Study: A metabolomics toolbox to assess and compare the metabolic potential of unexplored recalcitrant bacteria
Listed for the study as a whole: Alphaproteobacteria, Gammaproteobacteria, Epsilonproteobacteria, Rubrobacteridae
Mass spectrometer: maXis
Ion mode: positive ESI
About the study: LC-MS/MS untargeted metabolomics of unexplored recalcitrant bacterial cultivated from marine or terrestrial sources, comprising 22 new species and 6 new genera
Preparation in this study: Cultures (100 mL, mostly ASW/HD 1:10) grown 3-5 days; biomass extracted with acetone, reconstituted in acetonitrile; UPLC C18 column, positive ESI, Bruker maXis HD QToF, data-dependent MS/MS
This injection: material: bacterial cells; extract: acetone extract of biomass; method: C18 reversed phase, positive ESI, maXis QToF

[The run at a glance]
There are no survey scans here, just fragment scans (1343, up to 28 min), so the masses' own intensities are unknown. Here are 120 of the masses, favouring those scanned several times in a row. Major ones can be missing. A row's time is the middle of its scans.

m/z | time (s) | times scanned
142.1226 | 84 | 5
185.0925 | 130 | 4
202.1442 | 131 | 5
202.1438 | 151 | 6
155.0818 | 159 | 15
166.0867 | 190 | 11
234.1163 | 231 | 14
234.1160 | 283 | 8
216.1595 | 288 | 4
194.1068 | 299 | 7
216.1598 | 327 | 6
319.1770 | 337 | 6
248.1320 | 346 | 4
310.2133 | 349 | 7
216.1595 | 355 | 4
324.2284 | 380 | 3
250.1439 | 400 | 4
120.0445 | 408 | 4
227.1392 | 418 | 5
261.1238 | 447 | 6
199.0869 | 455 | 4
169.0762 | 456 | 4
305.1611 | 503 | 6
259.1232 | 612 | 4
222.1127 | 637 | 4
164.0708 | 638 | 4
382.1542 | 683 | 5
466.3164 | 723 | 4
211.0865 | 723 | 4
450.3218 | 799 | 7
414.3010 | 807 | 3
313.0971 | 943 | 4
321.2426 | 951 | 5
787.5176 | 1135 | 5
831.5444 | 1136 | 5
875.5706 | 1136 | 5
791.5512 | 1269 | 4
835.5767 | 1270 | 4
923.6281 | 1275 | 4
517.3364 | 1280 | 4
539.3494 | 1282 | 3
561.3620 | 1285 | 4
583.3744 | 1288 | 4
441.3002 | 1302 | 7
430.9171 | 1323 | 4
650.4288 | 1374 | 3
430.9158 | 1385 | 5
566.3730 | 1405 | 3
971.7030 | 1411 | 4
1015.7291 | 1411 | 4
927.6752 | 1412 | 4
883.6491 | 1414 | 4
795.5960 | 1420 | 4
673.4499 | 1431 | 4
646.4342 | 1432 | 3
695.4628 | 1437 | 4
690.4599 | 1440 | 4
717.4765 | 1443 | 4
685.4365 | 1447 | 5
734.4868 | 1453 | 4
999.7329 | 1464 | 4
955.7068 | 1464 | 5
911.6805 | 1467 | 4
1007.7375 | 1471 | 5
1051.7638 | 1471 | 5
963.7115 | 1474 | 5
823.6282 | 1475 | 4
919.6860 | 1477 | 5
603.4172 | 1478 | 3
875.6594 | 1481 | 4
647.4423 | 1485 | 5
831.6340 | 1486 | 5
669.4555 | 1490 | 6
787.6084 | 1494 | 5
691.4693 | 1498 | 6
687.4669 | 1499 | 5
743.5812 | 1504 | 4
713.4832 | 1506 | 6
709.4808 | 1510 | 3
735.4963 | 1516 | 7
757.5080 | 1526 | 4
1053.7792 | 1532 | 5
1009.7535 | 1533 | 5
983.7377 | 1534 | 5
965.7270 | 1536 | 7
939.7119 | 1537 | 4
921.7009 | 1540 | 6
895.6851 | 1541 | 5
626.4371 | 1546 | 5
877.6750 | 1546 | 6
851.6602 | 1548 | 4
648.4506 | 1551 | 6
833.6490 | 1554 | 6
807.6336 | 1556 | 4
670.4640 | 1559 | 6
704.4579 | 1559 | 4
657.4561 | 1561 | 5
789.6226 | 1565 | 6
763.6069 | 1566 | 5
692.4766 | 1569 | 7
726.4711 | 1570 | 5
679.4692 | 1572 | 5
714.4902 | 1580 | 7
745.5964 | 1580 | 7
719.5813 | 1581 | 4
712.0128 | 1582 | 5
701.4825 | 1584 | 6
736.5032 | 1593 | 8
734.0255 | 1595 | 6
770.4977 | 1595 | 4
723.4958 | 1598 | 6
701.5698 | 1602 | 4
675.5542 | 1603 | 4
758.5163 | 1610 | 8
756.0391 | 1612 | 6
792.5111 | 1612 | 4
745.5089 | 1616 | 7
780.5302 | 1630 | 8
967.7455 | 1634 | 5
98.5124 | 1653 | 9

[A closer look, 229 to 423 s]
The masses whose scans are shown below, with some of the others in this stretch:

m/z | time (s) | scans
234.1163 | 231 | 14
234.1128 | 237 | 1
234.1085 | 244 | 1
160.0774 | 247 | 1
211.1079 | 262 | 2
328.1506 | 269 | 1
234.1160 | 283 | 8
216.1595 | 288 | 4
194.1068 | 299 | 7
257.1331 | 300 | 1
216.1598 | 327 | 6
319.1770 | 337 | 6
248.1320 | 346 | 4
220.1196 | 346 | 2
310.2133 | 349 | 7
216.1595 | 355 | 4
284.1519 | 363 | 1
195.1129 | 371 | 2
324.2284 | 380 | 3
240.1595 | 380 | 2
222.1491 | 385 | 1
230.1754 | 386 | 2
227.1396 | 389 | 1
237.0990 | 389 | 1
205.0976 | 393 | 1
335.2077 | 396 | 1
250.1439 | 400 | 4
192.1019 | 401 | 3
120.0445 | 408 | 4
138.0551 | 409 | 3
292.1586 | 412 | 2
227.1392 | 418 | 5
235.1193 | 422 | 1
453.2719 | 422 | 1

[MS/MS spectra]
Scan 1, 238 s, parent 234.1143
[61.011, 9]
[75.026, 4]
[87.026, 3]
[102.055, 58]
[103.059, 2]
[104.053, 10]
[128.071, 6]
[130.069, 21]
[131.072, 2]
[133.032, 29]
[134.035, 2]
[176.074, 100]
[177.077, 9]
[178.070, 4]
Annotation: C10H20NO3S+; most likely C10H19NO3S as [M+H]+. No structure assigned. Likely class: Carboxylic acids and derivatives.
Possible structures for C10H19NO3S [M+H]+ (probability):
- 0.26 CSCCC(NC(C)CC(C)=O)C(=O)O
- 0.74 something else
Assigned peaks:
- m/z 61.011 C2H5S+
- m/z 75.026 C3H7S+
- m/z 102.055 C4H8NO2+
- m/z 104.053 C4H10NS+
- m/z 128.071 C6H10NO2+
- m/z 130.069 C6H12NS+
- m/z 133.032 C5H9O2S+
- m/z 176.074 C7H14NO2S+ (C3H6O lost)

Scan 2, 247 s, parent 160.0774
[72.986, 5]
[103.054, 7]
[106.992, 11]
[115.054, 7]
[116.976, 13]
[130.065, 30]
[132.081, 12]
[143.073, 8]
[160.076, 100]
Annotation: By mass alone: 132.081 C9H10N+, 130.065 C9H8N+, 115.054 C9H7+, 103.054 C8H7+. Commonly read as 130.065 (indole methylene), though other structures fit. No formula scored well. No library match.

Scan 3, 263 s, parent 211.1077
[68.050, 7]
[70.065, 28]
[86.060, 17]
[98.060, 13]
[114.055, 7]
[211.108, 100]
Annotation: [M+H]+ of C10H14N2O3; a weak lead is Cyclic-Pro-hyp, O=C1C2CC(O)CN2C(=O)C2CCCN12 or something close to it.
Assigned peaks:
- m/z 68.050 C4H6N+
- m/z 70.065 C4H8N+
- m/z 86.060 C4H8NO+
- m/z 98.060 C5H8NO+
- m/z 114.055 C5H8NO2+ (C5H7NO lost)
- m/z 211.108 precursor

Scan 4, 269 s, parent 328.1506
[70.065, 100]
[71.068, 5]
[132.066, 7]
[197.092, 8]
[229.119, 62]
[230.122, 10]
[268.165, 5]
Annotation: C14H22N3O6+; most likely C14H21N3O6 as [M+H]+. No structure assigned. Likely class: Carboxylic acids and derivatives.
Possible structures for C14H21N3O6 [M+H]+ (probability):
- 0.19 CC(=O)NCC(=O)N1CCCC1C(=O)N1CC(O)CC1C(=O)O (in silico)
- 0.81 something else
Assigned peaks:
- m/z 70.065 C4H8N+
- m/z 132.066 C5H10NO3+
- m/z 197.092 C9H13N2O3+
- m/z 229.119 C10H17N2O4+ (C4H5NO2 lost)

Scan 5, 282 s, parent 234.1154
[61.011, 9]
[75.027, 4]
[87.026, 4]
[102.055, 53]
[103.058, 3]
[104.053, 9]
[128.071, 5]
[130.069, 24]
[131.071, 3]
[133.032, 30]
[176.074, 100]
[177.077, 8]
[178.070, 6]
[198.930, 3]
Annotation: C10H20NO3S+; most likely C10H19NO3S as [M+H]+. No structure assigned.
Possible structures for C10H19NO3S [M+H]+ (probability):
- 0.19 CSCCC(NC(C)CC(C)=O)C(=O)O
- 0.81 something else
Assigned peaks:
- m/z 61.011 C2H5S+
- m/z 102.055 C4H8NO2+
- m/z 104.053 C4H10NS+
- m/z 128.071 C6H10NO2+
- m/z 130.069 C6H12NS+
- m/z 133.032 C5H9O2S+
- m/z 176.074 C7H14NO2S+ (C3H6O lost)

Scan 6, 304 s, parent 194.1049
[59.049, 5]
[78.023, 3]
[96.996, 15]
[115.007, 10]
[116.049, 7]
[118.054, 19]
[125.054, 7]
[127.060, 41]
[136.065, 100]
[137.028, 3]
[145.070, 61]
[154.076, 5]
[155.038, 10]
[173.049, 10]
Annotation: By mass alone: 59.049 C3H7O+. No formula scored well. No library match.

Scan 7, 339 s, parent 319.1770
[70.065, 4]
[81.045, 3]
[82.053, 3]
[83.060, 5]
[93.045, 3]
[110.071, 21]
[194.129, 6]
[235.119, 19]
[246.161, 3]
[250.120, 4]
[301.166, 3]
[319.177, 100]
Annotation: Mass differences fit H2O to 301.166. Candidate ion formulas, none certain: C16H23N4O3+ 0.88. The first would be C16H22N4O3 as [M+H]+. Under C16H23N4O3+: fragments: 301.166 C16H21N4O2+, 250.120 C12H16N3O3+, 246.161 C14H20N3O+, 235.119 C11H15N4O2+, 194.129 C10H16N3O+, 110.071 C5H8N3+, 93.045 C5H5N2+, 83.060 C4H7N2+, 81.045 C4H5N2+, 70.065 C4H8N+. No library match.

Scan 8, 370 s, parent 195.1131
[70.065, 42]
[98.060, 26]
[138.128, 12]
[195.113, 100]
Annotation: Ion formula C10H15N2O2+; adduct and structure open.
Assigned peaks:
- m/z 70.065 C4H8N+
- m/z 98.060 C5H8NO+ (C5H7NO lost)
- m/z 195.113 precursor

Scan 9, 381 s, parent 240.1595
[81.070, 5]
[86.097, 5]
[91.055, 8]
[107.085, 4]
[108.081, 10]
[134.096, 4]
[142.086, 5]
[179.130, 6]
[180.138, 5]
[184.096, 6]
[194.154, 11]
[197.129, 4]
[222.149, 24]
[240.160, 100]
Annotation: Ion formula C13H22NO3+; adduct and structure open.
Assigned peaks:
- m/z 81.070 C6H9+
- m/z 86.097 C5H12N+
- m/z 91.055 C7H7+
- m/z 107.085 C8H11+
- m/z 108.081 C7H10N+
- m/z 134.096 C9H12N+
- m/z 142.086 C7H12NO2+ (C6H10O lost)
- m/z 179.130 C11H17NO+•
- m/z 180.138 C11H18NO+ (C2H4O2 lost)
- m/z 184.096 C9H14NO3+ (C4H8 lost)
- m/z 194.154 C12H20NO+ (CH2O2 lost)
- m/z 222.149 C13H20NO2+ (H2O lost)
- m/z 240.160 precursor

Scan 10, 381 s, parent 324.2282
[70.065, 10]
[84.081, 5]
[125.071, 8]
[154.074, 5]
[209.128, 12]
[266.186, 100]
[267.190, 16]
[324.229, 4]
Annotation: Best ion formula, uncertain: C17H30N3O3+.
Assigned peaks:
- m/z 70.065 C4H8N+
- m/z 84.081 C5H10N+
- m/z 125.071 C6H9N2O+
- m/z 209.128 C11H17N2O2+
- m/z 266.186 C14H24N3O2+ (C3H6O lost)
- m/z 324.229 precursor

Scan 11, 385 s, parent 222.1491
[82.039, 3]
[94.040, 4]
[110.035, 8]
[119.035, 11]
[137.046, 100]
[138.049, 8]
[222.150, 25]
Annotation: Ion formula C13H20NO2+; adduct and structure open. This ion alone may not settle the call.

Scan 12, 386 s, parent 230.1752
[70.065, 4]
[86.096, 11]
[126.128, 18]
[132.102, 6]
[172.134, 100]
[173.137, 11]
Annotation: C12H24NO3+; most likely C12H23NO3 as [M+H]+. No structure assigned.
Possible structures for C12H23NO3 [M+H]+ (probability):
- 0.08 4-methyl-2-[(2-methyl-4-oxopentan-2-yl)amino]pentanoic acid, CC(=O)CC(C)(C)NC(CC(C)C)C(=O)O
- 0.05 CCC(C)C(NC(C)(C)CC(C)=O)C(=O)O (in silico)
- 0.87 something else
Assigned peaks:
- m/z 86.096 C5H12N+
- m/z 126.128 C8H16N+
- m/z 132.102 C6H14NO2+ (C6H10O lost)
- m/z 172.134 C9H18NO2+ (C3H6O lost)

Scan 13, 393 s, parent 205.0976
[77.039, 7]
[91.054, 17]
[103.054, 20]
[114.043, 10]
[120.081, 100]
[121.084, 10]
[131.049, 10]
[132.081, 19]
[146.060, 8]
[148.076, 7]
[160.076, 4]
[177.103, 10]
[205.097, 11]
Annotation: [M+H]+ of C11H12N2O2; a weak lead is O=C1CNC(=O)C(Cc2ccccc2)N1 or something close to it.
Assigned peaks:
- m/z 77.039 C6H5+
- m/z 91.054 C7H7+
- m/z 103.054 C8H7+
- m/z 120.081 C8H10N+ (C3H3NO2 lost)
- m/z 131.049 C9H7O+ (C2H6N2O lost)
- m/z 132.081 C9H10N+ (C2H3NO2 lost)
- m/z 146.060 C9H8NO+ (C2H5NO lost)
- m/z 148.076 C9H10NO+ (C2H3NO lost)
- m/z 177.103 C10H13N2O+ (CO lost)
- m/z 205.097 precursor

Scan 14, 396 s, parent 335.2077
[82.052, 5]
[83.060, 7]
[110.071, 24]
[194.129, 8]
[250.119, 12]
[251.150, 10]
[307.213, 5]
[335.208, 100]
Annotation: Mass differences fit CO to 307.213. Candidate ion formulas, none certain: C17H27N4O3+ 0.68. The first would be C17H26N4O3 as [M+H]+. Under C17H27N4O3+: assigned product ions: 307.213 C16H27N4O2+, 251.150 C12H19N4O2+, 250.119 C12H16N3O3+, 194.129 C10H16N3O+, 110.071 C5H8N3+, 83.060 C4H7N2+. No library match.

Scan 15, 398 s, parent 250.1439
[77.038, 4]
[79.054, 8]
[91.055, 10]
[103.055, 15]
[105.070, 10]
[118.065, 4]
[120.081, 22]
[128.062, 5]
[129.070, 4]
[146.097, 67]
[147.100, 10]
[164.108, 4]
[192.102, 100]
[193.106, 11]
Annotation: Ion formula C14H20NO3+; adduct and structure open.
Assigned peaks:
- m/z 79.054 C6H7+
- m/z 91.055 C7H7+
- m/z 103.055 C8H7+
- m/z 105.070 C8H9+
- m/z 120.081 C8H10N+
- m/z 129.070 C10H9+
- m/z 146.097 C10H12N+
- m/z 164.108 C10H14NO+ (C4H6O2 lost)
- m/z 192.102 C11H14NO2+ (C3H6O lost)

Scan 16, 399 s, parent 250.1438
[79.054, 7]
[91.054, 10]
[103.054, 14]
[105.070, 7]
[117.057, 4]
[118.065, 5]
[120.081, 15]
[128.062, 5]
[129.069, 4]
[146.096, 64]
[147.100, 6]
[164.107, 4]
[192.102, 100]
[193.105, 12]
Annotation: Ion formula C14H20NO3+; adduct and structure open.
Assigned peaks:
- m/z 79.054 C6H7+
- m/z 91.054 C7H7+
- m/z 103.054 C8H7+
- m/z 105.070 C8H9+
- m/z 118.065 C8H8N+
- m/z 120.081 C8H10N+
- m/z 129.069 C10H9+
- m/z 146.096 C10H12N+
- m/z 192.102 C11H14NO2+ (C3H6O lost)

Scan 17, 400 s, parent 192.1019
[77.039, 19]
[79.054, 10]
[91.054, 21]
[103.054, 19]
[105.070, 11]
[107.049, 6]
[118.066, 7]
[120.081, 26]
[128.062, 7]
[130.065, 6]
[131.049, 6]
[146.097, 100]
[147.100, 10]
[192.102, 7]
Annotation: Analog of 2-Hydroxy-N-phenylpropanamide (CC(O)C(=O)Nc1ccccc1); mass difference +26.0157, +C2H2. 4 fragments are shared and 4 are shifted. Likely C11H13NO2, observed as [M+H]+. Treat the relationship as a lead only.
Assigned peaks:
- m/z 77.039 C6H5+
- m/z 79.054 C6H7+
- m/z 91.054 C7H7+
- m/z 103.054 C8H7+ (C3H7NO2 lost)
- m/z 105.070 C8H9+ (C3H5NO2 lost)
- m/z 118.066 C8H8N+ (C3H6O2 lost)
- m/z 120.081 C8H10N+ (C3H4O2 lost)
- m/z 146.097 C10H12N+ (CH2O2 lost)
- m/z 192.102 precursor

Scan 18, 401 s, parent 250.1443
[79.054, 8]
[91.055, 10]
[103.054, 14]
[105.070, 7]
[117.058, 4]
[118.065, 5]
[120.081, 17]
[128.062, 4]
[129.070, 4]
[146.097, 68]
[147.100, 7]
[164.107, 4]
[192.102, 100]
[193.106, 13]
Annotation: Ion formula C14H20NO3+; adduct and structure open.
Assigned peaks:
- m/z 79.054 C6H7+
- m/z 91.055 C7H7+
- m/z 103.054 C8H7+
- m/z 105.070 C8H9+
- m/z 118.065 C8H8N+
- m/z 120.081 C8H10N+
- m/z 129.070 C10H9+
- m/z 146.097 C10H12N+
- m/z 164.107 C10H14NO+ (C4H6O2 lost)
- m/z 192.102 C11H14NO2+ (C3H6O lost)

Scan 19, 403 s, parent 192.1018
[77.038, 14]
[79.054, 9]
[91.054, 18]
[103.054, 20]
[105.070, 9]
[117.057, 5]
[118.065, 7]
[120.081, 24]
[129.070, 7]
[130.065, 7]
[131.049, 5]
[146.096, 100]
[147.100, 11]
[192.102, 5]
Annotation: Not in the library, but it fragments like 2-Hydroxy-N-phenylpropanamide (CC(O)C(=O)Nc1ccccc1) offset by +26.0157 = +C2H2. 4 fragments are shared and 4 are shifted. So [M+H]+ of C11H13NO2. Treat the relationship as a lead only.
Assigned peaks:
- m/z 77.038 C6H5+
- m/z 79.054 C6H7+
- m/z 91.054 C7H7+
- m/z 103.054 C8H7+ (C3H7NO2 lost)
- m/z 105.070 C8H9+ (C3H5NO2 lost)
- m/z 118.065 C8H8N+ (C3H6O2 lost)
- m/z 120.081 C8H10N+ (C3H4O2 lost)
- m/z 129.070 C10H9+ (CH5NO2 lost)
- m/z 146.096 C10H12N+ (CH2O2 lost)
- m/z 192.102 precursor

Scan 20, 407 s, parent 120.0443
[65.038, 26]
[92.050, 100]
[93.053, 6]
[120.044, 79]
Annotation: Ion formula C7H6NO+; adduct and structure open.
Assigned peaks:
- m/z 65.038 C5H5+ (C2HNO lost)
- m/z 92.050 C6H6N+ (CO lost)
- m/z 120.044 precursor

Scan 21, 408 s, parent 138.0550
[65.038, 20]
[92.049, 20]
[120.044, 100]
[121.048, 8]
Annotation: [M+H]+ of 2-Aminobenzoic acid (C7H7NO2); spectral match. Nc1ccccc1C(=O)O.
Assigned peaks:
- m/z 65.038 C5H5+ (C2H3NO2 lost)
- m/z 92.049 C6H6N+ (CH2O2 lost)
- m/z 120.044 C7H6NO+ (H2O lost)

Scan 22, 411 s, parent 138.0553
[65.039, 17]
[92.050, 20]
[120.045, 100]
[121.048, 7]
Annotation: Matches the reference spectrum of 2-Aminobenzoic acid. Formula C7H7NO2, ion [M+H]+, structure Nc1ccccc1C(=O)O.
Assigned peaks:
- m/z 65.039 C5H5+ (C2H3NO2 lost)
- m/z 92.050 C6H6N+ (CH2O2 lost)
- m/z 120.045 C7H6NO+ (H2O lost)

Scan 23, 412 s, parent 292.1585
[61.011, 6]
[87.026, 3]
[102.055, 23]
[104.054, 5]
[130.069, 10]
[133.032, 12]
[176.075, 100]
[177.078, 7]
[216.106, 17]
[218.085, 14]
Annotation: By mass alone: 102.055 C4H8NO2+. Candidate ion formulas, none certain: C13H26NO4S+ 0.47. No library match.

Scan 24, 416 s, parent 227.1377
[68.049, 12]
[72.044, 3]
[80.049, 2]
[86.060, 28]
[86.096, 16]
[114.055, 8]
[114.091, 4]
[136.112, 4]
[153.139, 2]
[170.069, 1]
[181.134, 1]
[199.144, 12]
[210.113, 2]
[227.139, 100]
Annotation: cyclo(L-Leu-L-4-Hyp), C11H18N2O3, [M+H]+, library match (level 2). SMILES CC(C)CC1NC(=O)C2CC(O)CN2C1=O Isomers are not excluded.
Assigned peaks:
- m/z 68.049 C4H6N+
- m/z 72.044 C3H6NO+
- m/z 80.049 C5H6N+
- m/z 86.060 C4H8NO+
- m/z 86.096 C5H12N+
- m/z 114.055 C5H8NO2+
- m/z 114.091 C6H12NO+
- m/z 136.112 C9H14N+ (C2H5NO3 lost)
- m/z 153.139 C9H17N2+ (C2H2O3 lost)
- m/z 181.134 C10H17N2O+ (CH2O2 lost)
- m/z 199.144 C10H19N2O2+ (CO lost)
- m/z 210.113 C11H16NO3+ (NH3 lost)
- m/z 227.139 precursor

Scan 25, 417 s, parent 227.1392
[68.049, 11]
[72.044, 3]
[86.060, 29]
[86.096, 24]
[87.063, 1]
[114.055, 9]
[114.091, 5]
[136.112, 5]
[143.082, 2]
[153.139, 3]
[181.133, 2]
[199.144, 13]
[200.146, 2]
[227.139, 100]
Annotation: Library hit: cyclo(L-Leu-L-4-Hyp); C11H18N2O3; [M+H]+; CC(C)CC1NC(=O)C2CC(O)CN2C1=O. Regioisomers cannot be ruled out by MS2.
Assigned peaks:
- m/z 68.049 C4H6N+
- m/z 72.044 C3H6NO+
- m/z 86.060 C4H8NO+
- m/z 86.096 C5H12N+
- m/z 114.055 C5H8NO2+
- m/z 114.091 C6H12NO+
- m/z 136.112 C9H14N+ (C2H5NO3 lost)
- m/z 143.082 C6H11N2O2+ (C5H8O lost)
- m/z 153.139 C9H17N2+ (C2H2O3 lost)
- m/z 181.133 C10H17N2O+ (CH2O2 lost)
- m/z 199.144 C10H19N2O2+ (CO lost)
- m/z 227.139 precursor

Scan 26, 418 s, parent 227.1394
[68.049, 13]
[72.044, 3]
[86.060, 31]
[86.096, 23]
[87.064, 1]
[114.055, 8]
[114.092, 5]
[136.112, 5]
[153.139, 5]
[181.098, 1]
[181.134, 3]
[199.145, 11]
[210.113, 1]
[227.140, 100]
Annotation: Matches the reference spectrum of cyclo(L-Leu-L-4-Hyp). Formula C11H18N2O3, ion [M+H]+, structure CC(C)CC1NC(=O)C2CC(O)CN2C1=O. Regioisomers cannot be ruled out by MS2.
Assigned peaks:
- m/z 68.049 C4H6N+
- m/z 72.044 C3H6NO+
- m/z 86.060 C4H8NO+
- m/z 86.096 C5H12N+
- m/z 114.055 C5H8NO2+
- m/z 114.092 C6H12NO+
- m/z 136.112 C9H14N+ (C2H5NO3 lost)
- m/z 153.139 C9H17N2+ (C2H2O3 lost)
- m/z 181.134 C10H17N2O+ (CH2O2 lost)
- m/z 199.145 C10H19N2O2+ (CO lost)
- m/z 210.113 C11H16NO3+ (NH3 lost)
- m/z 227.140 precursor

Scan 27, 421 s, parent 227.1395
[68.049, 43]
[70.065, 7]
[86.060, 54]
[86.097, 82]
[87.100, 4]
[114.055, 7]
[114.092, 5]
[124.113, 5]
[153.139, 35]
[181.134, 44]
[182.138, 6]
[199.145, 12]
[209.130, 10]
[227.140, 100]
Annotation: Ion formula C11H19N2O3+; adduct and structure open. Likely class: Carboxylic acids and derivatives.
Assigned peaks:
- m/z 68.049 C4H6N+
- m/z 70.065 C4H8N+
- m/z 86.060 C4H8NO+
- m/z 86.097 C5H12N+
- m/z 114.055 C5H8NO2+
- m/z 114.092 C6H12NO+
- m/z 124.113 C8H14N+
- m/z 153.139 C9H17N2+ (C2H2O3 lost)
- m/z 181.134 C10H17N2O+ (CH2O2 lost)
- m/z 199.145 C10H19N2O2+ (CO lost)
- m/z 209.130 C11H17N2O2+ (H2O lost)
- m/z 227.140 precursor

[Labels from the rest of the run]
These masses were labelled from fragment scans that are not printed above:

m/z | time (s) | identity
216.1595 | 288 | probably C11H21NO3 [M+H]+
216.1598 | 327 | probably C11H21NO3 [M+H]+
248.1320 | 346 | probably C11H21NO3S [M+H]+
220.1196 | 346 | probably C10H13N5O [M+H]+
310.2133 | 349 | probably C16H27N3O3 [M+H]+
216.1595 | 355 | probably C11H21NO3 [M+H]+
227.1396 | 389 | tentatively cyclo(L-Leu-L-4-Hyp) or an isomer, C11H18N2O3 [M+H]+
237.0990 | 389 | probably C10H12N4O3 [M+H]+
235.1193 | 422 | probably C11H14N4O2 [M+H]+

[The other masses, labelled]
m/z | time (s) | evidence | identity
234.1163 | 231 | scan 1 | probably C10H19NO3S [M+H]+
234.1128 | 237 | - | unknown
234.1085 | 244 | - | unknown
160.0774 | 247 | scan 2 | unknown
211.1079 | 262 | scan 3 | tentatively Cyclic-Pro-hyp or an isomer, C10H14N2O3 [M+H]+
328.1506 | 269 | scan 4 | probably C14H21N3O6 [M+H]+
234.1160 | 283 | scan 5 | probably C10H19NO3S [M+H]+
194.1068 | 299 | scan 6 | unknown
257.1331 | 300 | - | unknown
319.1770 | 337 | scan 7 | unknown
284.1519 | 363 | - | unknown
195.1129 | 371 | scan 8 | C10H15N2O2+
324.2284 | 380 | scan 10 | tentatively C17H30N3O3+
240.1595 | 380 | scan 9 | C13H22NO3+
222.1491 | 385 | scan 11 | probably C13H20NO2+
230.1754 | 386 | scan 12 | probably C12H23NO3 [M+H]+
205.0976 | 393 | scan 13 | tentatively O=C1CNC(=O)C(Cc2ccccc2)N1 or an isomer, C11H12N2O2 [M+H]+
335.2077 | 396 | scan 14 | unknown
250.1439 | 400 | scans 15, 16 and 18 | C14H20NO3+
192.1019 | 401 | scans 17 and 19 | probably C11H13NO2 [M+H]+
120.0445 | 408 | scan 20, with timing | probably [M+H-H2O]+ of the molecule that gives 138.0551 (putatively 2-Aminobenzoic acid)
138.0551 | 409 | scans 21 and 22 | putatively 2-Aminobenzoic acid, C7H7NO2 [M+H]+
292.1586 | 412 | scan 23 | unknown
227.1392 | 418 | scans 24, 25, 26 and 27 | putatively cyclo(L-Leu-L-4-Hyp) or an isomer, C11H18N2O3 [M+H]+
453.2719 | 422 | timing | probably [2M+H]+ of the molecule that gives 227.1392 (putatively cyclo(L-Leu-L-4-Hyp) or an isomer)

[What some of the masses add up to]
- At 409 s, 2 masses probably come from one molecule, putatively 2-Aminobenzoic acid (C7H7NO2): 138.0551 [M+H]+ and 120.0445 [M+H-H2O]+.
- At 418 s, 2 masses probably come from one molecule, putatively cyclo(L-Leu-L-4-Hyp) or an isomer (C11H18N2O3): 227.1392 [M+H]+ and 453.2719 [2M+H]+.